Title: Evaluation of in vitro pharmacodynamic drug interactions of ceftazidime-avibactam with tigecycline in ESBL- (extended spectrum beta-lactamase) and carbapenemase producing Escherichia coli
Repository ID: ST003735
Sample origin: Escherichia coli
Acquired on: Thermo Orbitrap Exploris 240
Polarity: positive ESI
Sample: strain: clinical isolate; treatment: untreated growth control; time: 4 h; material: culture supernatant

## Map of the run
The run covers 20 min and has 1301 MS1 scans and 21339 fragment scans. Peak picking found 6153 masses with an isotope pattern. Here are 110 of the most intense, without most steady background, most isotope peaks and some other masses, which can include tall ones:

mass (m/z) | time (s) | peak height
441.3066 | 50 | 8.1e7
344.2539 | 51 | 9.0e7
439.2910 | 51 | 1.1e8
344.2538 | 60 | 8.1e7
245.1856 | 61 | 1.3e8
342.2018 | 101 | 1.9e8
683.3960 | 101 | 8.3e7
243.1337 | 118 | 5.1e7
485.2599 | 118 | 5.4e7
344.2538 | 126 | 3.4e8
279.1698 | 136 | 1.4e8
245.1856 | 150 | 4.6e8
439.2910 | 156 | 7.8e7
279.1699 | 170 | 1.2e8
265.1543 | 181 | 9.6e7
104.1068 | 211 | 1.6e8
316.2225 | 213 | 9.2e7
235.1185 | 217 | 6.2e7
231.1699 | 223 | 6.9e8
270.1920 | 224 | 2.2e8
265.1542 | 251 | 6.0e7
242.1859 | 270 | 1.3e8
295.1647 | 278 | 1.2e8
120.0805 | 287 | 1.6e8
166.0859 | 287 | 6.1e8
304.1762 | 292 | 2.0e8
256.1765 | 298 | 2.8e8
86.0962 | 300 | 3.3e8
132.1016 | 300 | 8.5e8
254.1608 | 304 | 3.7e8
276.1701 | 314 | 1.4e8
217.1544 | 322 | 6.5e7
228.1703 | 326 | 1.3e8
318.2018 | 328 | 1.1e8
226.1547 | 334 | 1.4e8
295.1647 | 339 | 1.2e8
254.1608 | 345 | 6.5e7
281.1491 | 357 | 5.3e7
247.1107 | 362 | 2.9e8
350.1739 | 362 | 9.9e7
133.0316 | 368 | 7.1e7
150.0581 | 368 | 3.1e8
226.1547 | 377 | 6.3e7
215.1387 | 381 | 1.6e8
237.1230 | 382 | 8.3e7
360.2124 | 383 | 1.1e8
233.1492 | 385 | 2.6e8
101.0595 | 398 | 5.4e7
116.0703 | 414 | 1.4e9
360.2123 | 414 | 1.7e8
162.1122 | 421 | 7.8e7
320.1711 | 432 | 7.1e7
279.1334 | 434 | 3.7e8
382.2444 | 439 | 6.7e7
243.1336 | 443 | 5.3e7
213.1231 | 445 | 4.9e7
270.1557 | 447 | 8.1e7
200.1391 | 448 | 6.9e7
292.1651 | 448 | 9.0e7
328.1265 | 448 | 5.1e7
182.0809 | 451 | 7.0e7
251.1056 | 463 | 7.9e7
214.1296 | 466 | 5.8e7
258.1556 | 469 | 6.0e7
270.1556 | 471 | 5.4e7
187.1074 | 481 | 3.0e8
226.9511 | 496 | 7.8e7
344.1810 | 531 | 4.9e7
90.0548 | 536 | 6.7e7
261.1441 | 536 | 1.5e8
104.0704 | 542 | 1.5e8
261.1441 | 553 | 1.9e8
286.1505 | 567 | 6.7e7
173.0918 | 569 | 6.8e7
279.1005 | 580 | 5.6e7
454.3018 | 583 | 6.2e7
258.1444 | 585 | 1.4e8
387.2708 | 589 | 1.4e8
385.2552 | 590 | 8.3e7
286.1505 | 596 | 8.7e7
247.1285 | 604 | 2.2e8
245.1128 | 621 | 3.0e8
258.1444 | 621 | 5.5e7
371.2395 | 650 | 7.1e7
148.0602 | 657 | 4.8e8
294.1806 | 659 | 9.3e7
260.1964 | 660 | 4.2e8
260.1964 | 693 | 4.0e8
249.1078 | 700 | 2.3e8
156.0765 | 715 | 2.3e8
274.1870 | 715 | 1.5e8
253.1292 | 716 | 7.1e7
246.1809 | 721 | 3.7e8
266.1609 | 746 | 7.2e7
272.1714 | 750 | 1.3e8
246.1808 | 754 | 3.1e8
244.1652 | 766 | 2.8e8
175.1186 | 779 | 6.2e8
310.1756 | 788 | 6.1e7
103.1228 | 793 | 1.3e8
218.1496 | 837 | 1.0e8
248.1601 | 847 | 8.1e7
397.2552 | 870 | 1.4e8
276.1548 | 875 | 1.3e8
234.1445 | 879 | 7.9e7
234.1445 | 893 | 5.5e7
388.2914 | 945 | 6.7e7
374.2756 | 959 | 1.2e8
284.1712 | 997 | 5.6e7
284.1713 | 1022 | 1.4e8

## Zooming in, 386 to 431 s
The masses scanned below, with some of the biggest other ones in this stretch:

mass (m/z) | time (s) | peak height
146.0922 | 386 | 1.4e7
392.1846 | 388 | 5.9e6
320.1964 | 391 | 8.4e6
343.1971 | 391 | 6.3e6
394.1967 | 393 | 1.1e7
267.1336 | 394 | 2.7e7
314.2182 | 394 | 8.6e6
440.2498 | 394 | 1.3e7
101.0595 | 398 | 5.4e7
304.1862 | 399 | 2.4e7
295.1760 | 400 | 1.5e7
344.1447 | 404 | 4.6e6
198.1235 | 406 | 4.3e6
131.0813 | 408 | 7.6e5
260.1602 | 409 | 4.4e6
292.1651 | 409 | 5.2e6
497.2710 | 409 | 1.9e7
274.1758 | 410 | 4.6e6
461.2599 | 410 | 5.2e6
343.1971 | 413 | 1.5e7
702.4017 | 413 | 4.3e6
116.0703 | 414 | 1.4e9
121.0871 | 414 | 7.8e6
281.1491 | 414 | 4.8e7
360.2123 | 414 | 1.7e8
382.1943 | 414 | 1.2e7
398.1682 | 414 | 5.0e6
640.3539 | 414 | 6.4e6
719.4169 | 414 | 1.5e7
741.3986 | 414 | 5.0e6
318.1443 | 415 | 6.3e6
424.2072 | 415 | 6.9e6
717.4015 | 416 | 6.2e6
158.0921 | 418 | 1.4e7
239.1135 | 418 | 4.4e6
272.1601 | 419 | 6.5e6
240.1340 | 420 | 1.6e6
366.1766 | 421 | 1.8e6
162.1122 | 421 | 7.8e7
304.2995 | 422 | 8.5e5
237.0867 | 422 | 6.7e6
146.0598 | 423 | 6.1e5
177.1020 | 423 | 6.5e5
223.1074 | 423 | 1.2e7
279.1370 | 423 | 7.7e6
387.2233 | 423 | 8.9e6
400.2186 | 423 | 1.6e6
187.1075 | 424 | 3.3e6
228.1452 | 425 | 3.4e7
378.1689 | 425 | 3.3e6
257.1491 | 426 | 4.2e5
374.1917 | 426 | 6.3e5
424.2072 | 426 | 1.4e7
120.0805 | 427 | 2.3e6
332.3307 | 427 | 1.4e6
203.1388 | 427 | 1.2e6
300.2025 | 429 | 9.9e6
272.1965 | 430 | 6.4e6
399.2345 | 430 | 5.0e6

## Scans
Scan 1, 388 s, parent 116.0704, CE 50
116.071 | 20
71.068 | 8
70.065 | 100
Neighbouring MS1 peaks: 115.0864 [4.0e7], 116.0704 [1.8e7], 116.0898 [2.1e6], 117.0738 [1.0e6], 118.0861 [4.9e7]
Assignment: The ion is C5H10NO2+. Likely class: Carboxylic acids and derivatives. Possibly formed in the source.
Peak formulas, by exact mass: 116.071 C5H10NO2+ precursor | 70.065 C4H8N+ (loss of CH2O2)

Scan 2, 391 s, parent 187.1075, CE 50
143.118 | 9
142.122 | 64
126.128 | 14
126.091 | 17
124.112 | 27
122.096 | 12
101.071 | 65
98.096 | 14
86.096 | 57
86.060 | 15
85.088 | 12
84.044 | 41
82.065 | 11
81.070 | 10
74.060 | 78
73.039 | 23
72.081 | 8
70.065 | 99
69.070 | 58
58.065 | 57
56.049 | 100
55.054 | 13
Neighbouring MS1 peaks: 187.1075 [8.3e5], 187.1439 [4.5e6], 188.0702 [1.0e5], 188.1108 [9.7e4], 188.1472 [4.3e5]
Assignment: The ion is C8H15N2O3+. Possibly formed in the source.
Peak formulas, by exact mass: 143.118 C7H15N2O+ (loss of CO2) | 126.091 C7H12NO+ (loss of CH3NO2) | 101.071 C4H9N2O+ (loss of C4H6O2) | 98.096 C6H12N+ (loss of C2H3NO3) | 86.096 C5H12N+ | 86.060 C4H8NO+ | 84.044 C4H6NO+ | 82.065 C5H8N+ | 81.070 C6H9+ | 74.060 C3H8NO+ | 73.039 C2H5N2O+ | 72.081 C4H10N+ | 70.065 C4H8N+ | 69.070 C5H9+ | 58.065 C3H8N+ | 56.049 C3H6N+ | 55.054 C4H7+

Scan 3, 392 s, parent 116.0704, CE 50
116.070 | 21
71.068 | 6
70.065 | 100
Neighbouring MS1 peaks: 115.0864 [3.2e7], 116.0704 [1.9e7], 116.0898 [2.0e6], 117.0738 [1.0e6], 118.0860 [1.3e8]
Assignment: The ion is C5H10NO2+. Possibly formed in the source.
Peak formulas, by exact mass: 116.070 C5H10NO2+ precursor | 70.065 C4H8N+ (loss of CH2O2)

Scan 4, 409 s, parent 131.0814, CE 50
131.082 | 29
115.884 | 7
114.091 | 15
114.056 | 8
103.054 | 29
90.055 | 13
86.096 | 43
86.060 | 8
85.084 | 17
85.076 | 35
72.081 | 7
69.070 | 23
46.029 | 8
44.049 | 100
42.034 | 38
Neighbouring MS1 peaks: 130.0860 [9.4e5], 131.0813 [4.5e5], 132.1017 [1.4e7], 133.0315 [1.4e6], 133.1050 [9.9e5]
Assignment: C5H11N2O2+; most likely C5H10N2O2 as [M+H]+. No structure assigned. Likely class: Carboxylic acids and derivatives.
Peak formulas, by exact mass: 131.082 C5H11N2O2+ precursor | 114.056 C5H8NO2+ (loss of NH3) | 90.055 C3H8NO2+ (loss of C2H3N) | 86.060 C4H8NO+ (loss of CH3NO) | 85.076 C4H9N2+ (loss of CH2O2) | 72.081 C4H10N+ (loss of CHNO2) | 46.029 CH4NO+ (loss of C4H7NO) | 44.049 C2H6N+ (loss of C3H5NO2) | 42.034 C2H4N+ (loss of C3H7NO2)

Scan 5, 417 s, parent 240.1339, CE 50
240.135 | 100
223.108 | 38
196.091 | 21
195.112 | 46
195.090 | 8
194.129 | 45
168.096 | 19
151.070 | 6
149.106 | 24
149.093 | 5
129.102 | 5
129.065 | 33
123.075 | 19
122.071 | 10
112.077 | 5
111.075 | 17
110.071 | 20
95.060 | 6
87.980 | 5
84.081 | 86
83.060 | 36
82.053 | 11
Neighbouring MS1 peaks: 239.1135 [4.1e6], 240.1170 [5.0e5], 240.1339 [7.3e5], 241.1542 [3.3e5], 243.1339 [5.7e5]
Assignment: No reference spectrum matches. Formula: undetermined. Losses from the precursor: NH3 to 223.108, CH3NO to 195.112, CH2O2 to 194.129. Low-mass fragments fit 129.102 C6H13N2O+, 129.065 C5H9N2O2+, 122.071 C6H8N3+, 110.071 C5H8N3+, 95.060 C5H7N2+, 84.081 C5H10N+, 83.060 C4H7N2+. Commonly read as 110.071 (histidine immonium), 84.081 (lysine or pipecolate immonium), though other structures fit.

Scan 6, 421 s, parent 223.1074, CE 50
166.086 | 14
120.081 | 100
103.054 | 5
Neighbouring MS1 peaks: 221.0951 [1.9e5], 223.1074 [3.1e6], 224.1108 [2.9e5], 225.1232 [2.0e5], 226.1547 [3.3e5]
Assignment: The ion is C11H15N2O3+. Likely class: Carboxylic acids and derivatives.
Peak formulas, by exact mass: 166.086 C9H12NO2+ (loss of C2H3NO) | 120.081 C8H10N+ | 103.054 C8H7+

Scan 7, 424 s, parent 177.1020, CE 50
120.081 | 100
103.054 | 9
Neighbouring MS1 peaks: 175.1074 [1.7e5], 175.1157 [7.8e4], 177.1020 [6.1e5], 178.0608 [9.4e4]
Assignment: The ion is C10H13N2O+. Possibly formed in the source.
Peak formulas, by exact mass: 120.081 C8H10N+ (loss of C2H3NO) | 103.054 C8H7+ (loss of C2H6N2O)

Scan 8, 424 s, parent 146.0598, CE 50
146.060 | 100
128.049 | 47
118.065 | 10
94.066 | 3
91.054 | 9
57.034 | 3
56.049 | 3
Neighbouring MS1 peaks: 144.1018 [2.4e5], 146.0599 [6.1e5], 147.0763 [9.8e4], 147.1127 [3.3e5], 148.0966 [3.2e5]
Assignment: The ion is C9H8NO+. Possibly formed in the source.
Peak formulas, by exact mass: 146.060 C9H8NO+ precursor | 128.049 C9H6N+ (loss of H2O) | 118.065 C8H8N+ (loss of CO) | 91.054 C7H7+ (loss of C2HNO) | 57.034 C3H5O+ (loss of C6H3N)

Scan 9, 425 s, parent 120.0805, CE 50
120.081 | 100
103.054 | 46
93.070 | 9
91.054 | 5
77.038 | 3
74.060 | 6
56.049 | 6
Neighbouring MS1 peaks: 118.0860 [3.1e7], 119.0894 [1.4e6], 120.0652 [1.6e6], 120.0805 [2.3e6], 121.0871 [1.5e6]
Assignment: The ion is C8H10N+. Possibly formed in the source.
Peak formulas, by exact mass: 120.081 C8H10N+ precursor | 103.054 C8H7+ (loss of NH3) | 93.070 C7H9+ (loss of HCN) | 91.054 C7H7+ (loss of CH3N) | 77.038 C6H5+ (loss of C2H5N) | 56.049 C3H6N+ (loss of C5H4)

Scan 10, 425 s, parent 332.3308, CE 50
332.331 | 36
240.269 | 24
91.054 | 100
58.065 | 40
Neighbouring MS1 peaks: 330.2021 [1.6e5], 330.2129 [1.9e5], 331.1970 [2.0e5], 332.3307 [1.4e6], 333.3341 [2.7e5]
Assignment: The ion is C23H42N+.
Peak formulas, by exact mass: 332.331 C23H42N+ precursor | 240.269 C16H34N+ (loss of C7H8) | 91.054 C7H7+ | 58.065 C3H8N+

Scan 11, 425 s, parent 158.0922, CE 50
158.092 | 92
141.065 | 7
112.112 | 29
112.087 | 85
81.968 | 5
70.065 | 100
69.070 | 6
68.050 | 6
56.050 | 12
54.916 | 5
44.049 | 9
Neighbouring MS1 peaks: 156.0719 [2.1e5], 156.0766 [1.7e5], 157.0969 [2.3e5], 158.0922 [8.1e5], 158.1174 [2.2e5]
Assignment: The ion is C6H12N3O2+. Likely class: Carboxylic acids and derivatives.
Peak formulas, by exact mass: 158.092 C6H12N3O2+ precursor | 141.065 C6H9N2O2+ (loss of NH3) | 112.087 C5H10N3+ (loss of CH2O2) | 70.065 C4H8N+ (loss of C2H4N2O2) | 69.070 C5H9+ (loss of CH3N3O2) | 68.050 C4H6N+ (loss of C2H6N2O2) | 56.050 C3H6N+ | 44.049 C2H6N+

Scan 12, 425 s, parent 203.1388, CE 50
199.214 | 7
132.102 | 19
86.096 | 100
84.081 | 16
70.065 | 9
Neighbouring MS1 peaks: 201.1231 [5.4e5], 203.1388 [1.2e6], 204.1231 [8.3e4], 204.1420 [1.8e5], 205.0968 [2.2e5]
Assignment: The ion is C9H19N2O3+. Likely class: Carboxylic acids and derivatives.
Peak formulas, by exact mass: 132.102 C6H14NO2+ (loss of C3H5NO) | 86.096 C5H12N+ | 84.081 C5H10N+ | 70.065 C4H8N+

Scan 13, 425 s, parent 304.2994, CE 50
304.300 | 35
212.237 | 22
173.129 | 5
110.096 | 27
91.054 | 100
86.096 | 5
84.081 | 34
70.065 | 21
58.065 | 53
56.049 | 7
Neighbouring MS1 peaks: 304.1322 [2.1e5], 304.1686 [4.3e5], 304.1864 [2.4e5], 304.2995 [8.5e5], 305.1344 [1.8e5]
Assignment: Benzododecinium, CCCCCCCCCCCC[N+](C)(C)Cc1ccccc1 or a close isomer (C21H38N, [M]+). Likely class: Benzene and substituted derivatives.
Peak formulas, by exact mass: 304.300 C21H38N+ precursor | 212.237 C14H30N+ (loss of C7H8) | 110.096 C7H12N+ | 91.054 C7H7+ | 86.096 C5H12N+ | 84.081 C5H10N+ | 70.065 C4H8N+ | 58.065 C3H8N+ | 56.049 C3H6N+

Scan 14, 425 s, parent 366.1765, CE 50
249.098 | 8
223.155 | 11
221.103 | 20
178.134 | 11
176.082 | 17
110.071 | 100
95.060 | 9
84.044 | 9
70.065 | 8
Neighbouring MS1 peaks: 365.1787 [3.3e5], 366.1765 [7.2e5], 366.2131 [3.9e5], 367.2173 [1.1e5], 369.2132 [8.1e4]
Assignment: The ion is C16H24N5O5+. Likely class: Polypeptides.
Peak formulas, by exact mass: 249.098 C11H13N4O3+ | 223.155 C11H19N4O+ | 221.103 C10H13N4O2+ | 178.134 C10H16N3+ | 176.082 C9H10N3O+ | 110.071 C5H8N3+ | 95.060 C5H7N2+ | 84.044 C4H6NO+ | 70.065 C4H8N+

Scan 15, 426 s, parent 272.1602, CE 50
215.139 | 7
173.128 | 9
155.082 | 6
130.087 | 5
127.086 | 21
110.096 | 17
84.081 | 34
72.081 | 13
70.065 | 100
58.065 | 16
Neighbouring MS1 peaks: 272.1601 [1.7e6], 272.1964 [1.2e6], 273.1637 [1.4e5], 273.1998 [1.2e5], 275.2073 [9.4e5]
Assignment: C12H22N3O4+; most likely C12H21N3O4 as [M+H]+. No structure assigned.
Peak formulas, by exact mass: 215.139 C10H19N2O3+ (loss of C2H3NO) | 173.128 C8H17N2O2+ (loss of C4H5NO2) | 155.082 C7H11N2O2+ | 130.087 C6H12NO2+ | 127.086 C6H11N2O+ | 110.096 C7H12N+ | 84.081 C5H10N+ | 72.081 C4H10N+ | 70.065 C4H8N+ | 58.065 C3H8N+

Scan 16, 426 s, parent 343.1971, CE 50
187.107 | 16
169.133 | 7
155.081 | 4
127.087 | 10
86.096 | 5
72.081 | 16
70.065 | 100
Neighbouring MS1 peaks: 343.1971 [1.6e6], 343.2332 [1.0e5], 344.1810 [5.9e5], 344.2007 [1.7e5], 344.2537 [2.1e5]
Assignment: C15H27N4O5+; most likely C15H26N4O5 as [M+H]+. No structure assigned.
Ranked candidates for C15H26N4O5 [M+H]+: 0.23 CC(NC(=O)C1CCCN1C(=O)CNC(=O)C(N)C(C)C)C(=O)O (in silico) | 0.77 not listed
Peak formulas, by exact mass: 187.107 C8H15N2O3+ | 169.133 C9H17N2O+ | 155.081 C7H11N2O2+ | 127.087 C6H11N2O+ | 86.096 C5H12N+ | 72.081 C4H10N+ | 70.065 C4H8N+

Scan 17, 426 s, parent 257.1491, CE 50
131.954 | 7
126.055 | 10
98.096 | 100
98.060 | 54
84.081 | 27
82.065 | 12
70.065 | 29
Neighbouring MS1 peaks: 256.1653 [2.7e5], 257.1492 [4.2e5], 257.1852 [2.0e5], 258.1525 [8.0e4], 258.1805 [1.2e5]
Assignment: C12H21N2O4+; most likely C12H20N2O4 as [M+H]+. No structure assigned. Likely class: Carboxylic acids and derivatives.
Ranked candidates for C12H20N2O4 [M+H]+: 0.10 CCC(C)C(NC(=O)CN1CCCC1=O)C(=O)O | 0.06 CC(C)CC(NC(=O)C1CCCN1C=O)C(=O)O (in silico) | 0.05 CCC(C)C(NC(=O)C1CCCN1C=O)C(=O)O (in silico) | 0.03 CC(C)CC(NC(=O)CN1CCCC1=O)C(=O)O | 0.76 not listed
Peak formulas, by exact mass: 126.055 C6H8NO2+ | 98.096 C6H12N+ | 98.060 C5H8NO+ | 84.081 C5H10N+ | 82.065 C5H8N+ | 70.065 C4H8N+

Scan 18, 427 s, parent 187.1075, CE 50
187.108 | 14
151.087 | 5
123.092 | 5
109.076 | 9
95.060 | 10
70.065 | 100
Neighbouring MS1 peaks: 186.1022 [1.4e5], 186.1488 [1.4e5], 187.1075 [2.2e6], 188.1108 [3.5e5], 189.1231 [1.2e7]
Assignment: The ion is C8H15N2O3+. Possibly formed in the source.
Peak formulas, by exact mass: 187.108 C8H15N2O3+ precursor | 151.087 C8H11N2O+ (loss of 2 H2O) | 123.092 C7H11N2+ (loss of CH2O2 + H2O) | 109.076 C6H9N2+ (loss of C2H6O3) | 95.060 C5H7N2+ (loss of C3H8O3) | 70.065 C4H8N+

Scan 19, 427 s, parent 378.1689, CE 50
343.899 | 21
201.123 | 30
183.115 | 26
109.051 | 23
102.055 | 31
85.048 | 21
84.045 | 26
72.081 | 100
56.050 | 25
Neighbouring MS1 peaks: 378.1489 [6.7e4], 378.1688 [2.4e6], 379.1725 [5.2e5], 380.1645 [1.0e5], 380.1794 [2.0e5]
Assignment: C15H28N3O6S+; most likely C15H27N3O6S as [M+H]+. No structure assigned.
Ranked candidates for C15H27N3O6S [M+H]+: 0.52 Glu-Val-Met, CSCCC(NC(=O)C(NC(=O)C(N)CCC(=O)O)C(C)C)C(=O)O | 0.48 not listed
Peak formulas, by exact mass: 201.123 C9H17N2O3+ | 102.055 C4H8NO2+ | 84.045 C4H6NO+ | 72.081 C4H10N+ | 56.050 C3H6N+

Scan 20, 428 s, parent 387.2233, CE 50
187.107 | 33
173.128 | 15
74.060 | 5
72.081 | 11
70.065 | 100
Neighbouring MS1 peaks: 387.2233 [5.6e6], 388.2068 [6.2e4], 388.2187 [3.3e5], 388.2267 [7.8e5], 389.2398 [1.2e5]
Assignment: C17H31N4O6+; most likely C17H30N4O6 as [M+H]+. No structure assigned.
Ranked candidates for C17H30N4O6 [M+H]+: 0.18 CC(NC(=O)C1CCCN1C(=O)C(NC(=O)C(N)C(C)O)C(C)C)C(=O)O (in silico) | 0.06 CC(C)C(NC(=O)C(N)C(C)O)C(=O)N1CCCC1C(=O)N(C)CC(=O)O | 0.76 not listed
Peak formulas, by exact mass: 187.107 C8H15N2O3+ | 173.128 C8H17N2O2+ | 74.060 C3H8NO+ | 72.081 C4H10N+ | 70.065 C4H8N+

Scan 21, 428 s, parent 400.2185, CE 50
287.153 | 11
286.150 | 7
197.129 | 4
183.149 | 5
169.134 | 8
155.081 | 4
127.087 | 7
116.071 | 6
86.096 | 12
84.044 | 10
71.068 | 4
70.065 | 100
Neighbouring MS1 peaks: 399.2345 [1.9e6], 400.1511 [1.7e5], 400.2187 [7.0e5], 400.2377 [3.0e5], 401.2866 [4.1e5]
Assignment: C17H30N5O6+; most likely C17H29N5O6 as [M+H]+. No structure assigned.
Ranked candidates for C17H29N5O6 [M+H]+: 0.15 CC(N)C(=O)NCC(=O)N1CCCC1C(=O)NC(C(=O)NCC(=O)O)C(C)C (in silico) | 0.03 CC(NC(=O)CN)C(=O)N1CCCC1C(=O)NC(C(=O)NCC(=O)O)C(C)C (in silico) | 0.82 not listed
Peak formulas, by exact mass: 197.129 C10H17N2O2+ | 183.149 C10H19N2O+ | 169.134 C9H17N2O+ | 155.081 C7H11N2O2+ | 127.087 C6H11N2O+ | 116.071 C5H10NO2+ | 86.096 C5H12N+ | 84.044 C4H6NO+ | 70.065 C4H8N+

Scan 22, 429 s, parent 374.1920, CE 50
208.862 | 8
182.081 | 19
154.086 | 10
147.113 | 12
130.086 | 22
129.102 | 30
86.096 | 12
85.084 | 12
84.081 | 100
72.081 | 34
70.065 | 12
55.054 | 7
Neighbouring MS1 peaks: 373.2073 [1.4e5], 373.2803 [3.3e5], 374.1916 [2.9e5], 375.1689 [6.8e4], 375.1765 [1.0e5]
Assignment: C16H28N3O7+; most likely C16H27N3O7 as [M+H]+. No structure assigned.
Ranked candidates for C16H27N3O7 [M+H]+: 0.16 CC(C)C(NC(=O)C(=O)CCC(=O)O)C(=O)NC(CCCCN)C(=O)O (in silico) | 0.84 not listed
Peak formulas, by exact mass: 182.081 C9H12NO3+ | 154.086 C8H12NO2+ | 147.113 C6H15N2O2+ | 130.086 C6H12NO2+ | 129.102 C6H13N2O+ | 86.096 C5H12N+ | 84.081 C5H10N+ | 72.081 C4H10N+ | 70.065 C4H8N+ | 55.054 C4H7+

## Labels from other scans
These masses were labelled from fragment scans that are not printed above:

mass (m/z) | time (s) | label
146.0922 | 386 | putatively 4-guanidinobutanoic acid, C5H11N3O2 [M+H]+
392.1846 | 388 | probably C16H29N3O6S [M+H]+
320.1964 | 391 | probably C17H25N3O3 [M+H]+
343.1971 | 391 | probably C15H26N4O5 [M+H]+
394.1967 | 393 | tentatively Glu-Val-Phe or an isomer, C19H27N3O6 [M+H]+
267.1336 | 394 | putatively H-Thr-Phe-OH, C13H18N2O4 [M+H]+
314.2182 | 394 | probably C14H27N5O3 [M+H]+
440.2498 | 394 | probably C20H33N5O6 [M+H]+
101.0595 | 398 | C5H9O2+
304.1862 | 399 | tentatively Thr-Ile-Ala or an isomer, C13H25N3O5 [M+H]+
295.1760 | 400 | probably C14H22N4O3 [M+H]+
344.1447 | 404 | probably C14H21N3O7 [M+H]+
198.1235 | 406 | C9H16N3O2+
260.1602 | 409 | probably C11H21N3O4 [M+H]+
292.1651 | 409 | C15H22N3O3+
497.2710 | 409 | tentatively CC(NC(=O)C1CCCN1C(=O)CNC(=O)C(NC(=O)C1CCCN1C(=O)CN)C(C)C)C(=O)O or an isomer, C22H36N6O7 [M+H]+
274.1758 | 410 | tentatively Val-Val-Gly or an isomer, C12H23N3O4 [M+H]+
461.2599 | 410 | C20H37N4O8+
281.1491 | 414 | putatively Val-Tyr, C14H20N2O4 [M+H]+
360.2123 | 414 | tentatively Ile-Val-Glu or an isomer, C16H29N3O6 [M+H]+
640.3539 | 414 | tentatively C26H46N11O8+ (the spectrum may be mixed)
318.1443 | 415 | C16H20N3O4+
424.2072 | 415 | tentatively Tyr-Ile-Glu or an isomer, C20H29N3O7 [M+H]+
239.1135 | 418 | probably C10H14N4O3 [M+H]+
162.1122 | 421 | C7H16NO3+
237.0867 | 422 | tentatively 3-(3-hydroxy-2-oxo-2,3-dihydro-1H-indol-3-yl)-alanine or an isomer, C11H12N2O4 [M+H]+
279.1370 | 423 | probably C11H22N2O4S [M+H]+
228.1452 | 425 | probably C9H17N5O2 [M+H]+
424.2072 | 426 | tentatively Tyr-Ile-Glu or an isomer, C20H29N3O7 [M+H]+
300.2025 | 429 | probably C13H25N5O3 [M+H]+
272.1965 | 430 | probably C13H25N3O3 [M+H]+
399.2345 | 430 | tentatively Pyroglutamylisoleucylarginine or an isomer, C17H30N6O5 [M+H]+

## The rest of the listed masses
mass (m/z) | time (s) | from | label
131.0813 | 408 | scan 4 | probably C5H10N2O2 [M+H]+
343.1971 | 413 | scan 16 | probably C15H26N4O5 [M+H]+
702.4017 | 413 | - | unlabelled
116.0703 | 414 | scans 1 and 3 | C5H10NO2+
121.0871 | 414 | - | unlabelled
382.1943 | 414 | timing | probably [M+Na]+ of the molecule that gives 360.2123 (tentatively Ile-Val-Glu or an isomer)
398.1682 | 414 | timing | probably [M+K]+ of the molecule that gives 360.2123 (tentatively Ile-Val-Glu or an isomer)
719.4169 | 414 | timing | probably [2M+H]+ of the molecule that gives 360.2123 (tentatively Ile-Val-Glu or an isomer)
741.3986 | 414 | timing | probably [2M+Na]+ of the molecule that gives 360.2123 (tentatively Ile-Val-Glu or an isomer)
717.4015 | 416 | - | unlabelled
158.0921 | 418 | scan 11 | C6H12N3O2+
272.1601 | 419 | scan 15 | probably C12H21N3O4 [M+H]+
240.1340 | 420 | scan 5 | unlabelled
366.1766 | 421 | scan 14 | C16H24N5O5+
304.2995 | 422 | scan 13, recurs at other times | Benzododecinium or an isomer, C21H38N [M]+, usually a lab contaminant (perhaps background, or a peak's tail)
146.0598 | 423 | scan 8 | C9H8NO+
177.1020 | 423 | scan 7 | C10H13N2O+
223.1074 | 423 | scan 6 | C11H15N2O3+
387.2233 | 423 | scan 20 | probably C17H30N4O6 [M+H]+
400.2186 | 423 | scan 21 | probably C17H29N5O6 [M+H]+
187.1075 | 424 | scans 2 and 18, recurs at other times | C8H15N2O3+ (perhaps background, or a peak's tail)
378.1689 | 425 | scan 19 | probably C15H27N3O6S [M+H]+
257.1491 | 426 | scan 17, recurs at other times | probably C12H20N2O4 [M+H]+ (perhaps background, or a peak's tail)
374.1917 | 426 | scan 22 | probably C16H27N3O7 [M+H]+
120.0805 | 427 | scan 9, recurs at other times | C8H10N+ (perhaps background, or a peak's tail)
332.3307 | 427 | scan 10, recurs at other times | C23H42N+ (perhaps background, or a peak's tail)
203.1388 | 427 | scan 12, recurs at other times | C9H19N2O3+ (perhaps background, or a peak's tail)

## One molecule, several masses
- At 414 s, 5 masses probably come from one molecule, tentatively Ile-Val-Glu or an isomer (C16H29N3O6): 360.2123 [M+H]+, 382.1943 [M+Na]+, 398.1682 [M+K]+, 719.4169 [2M+H]+ and 741.3986 [2M+Na]+.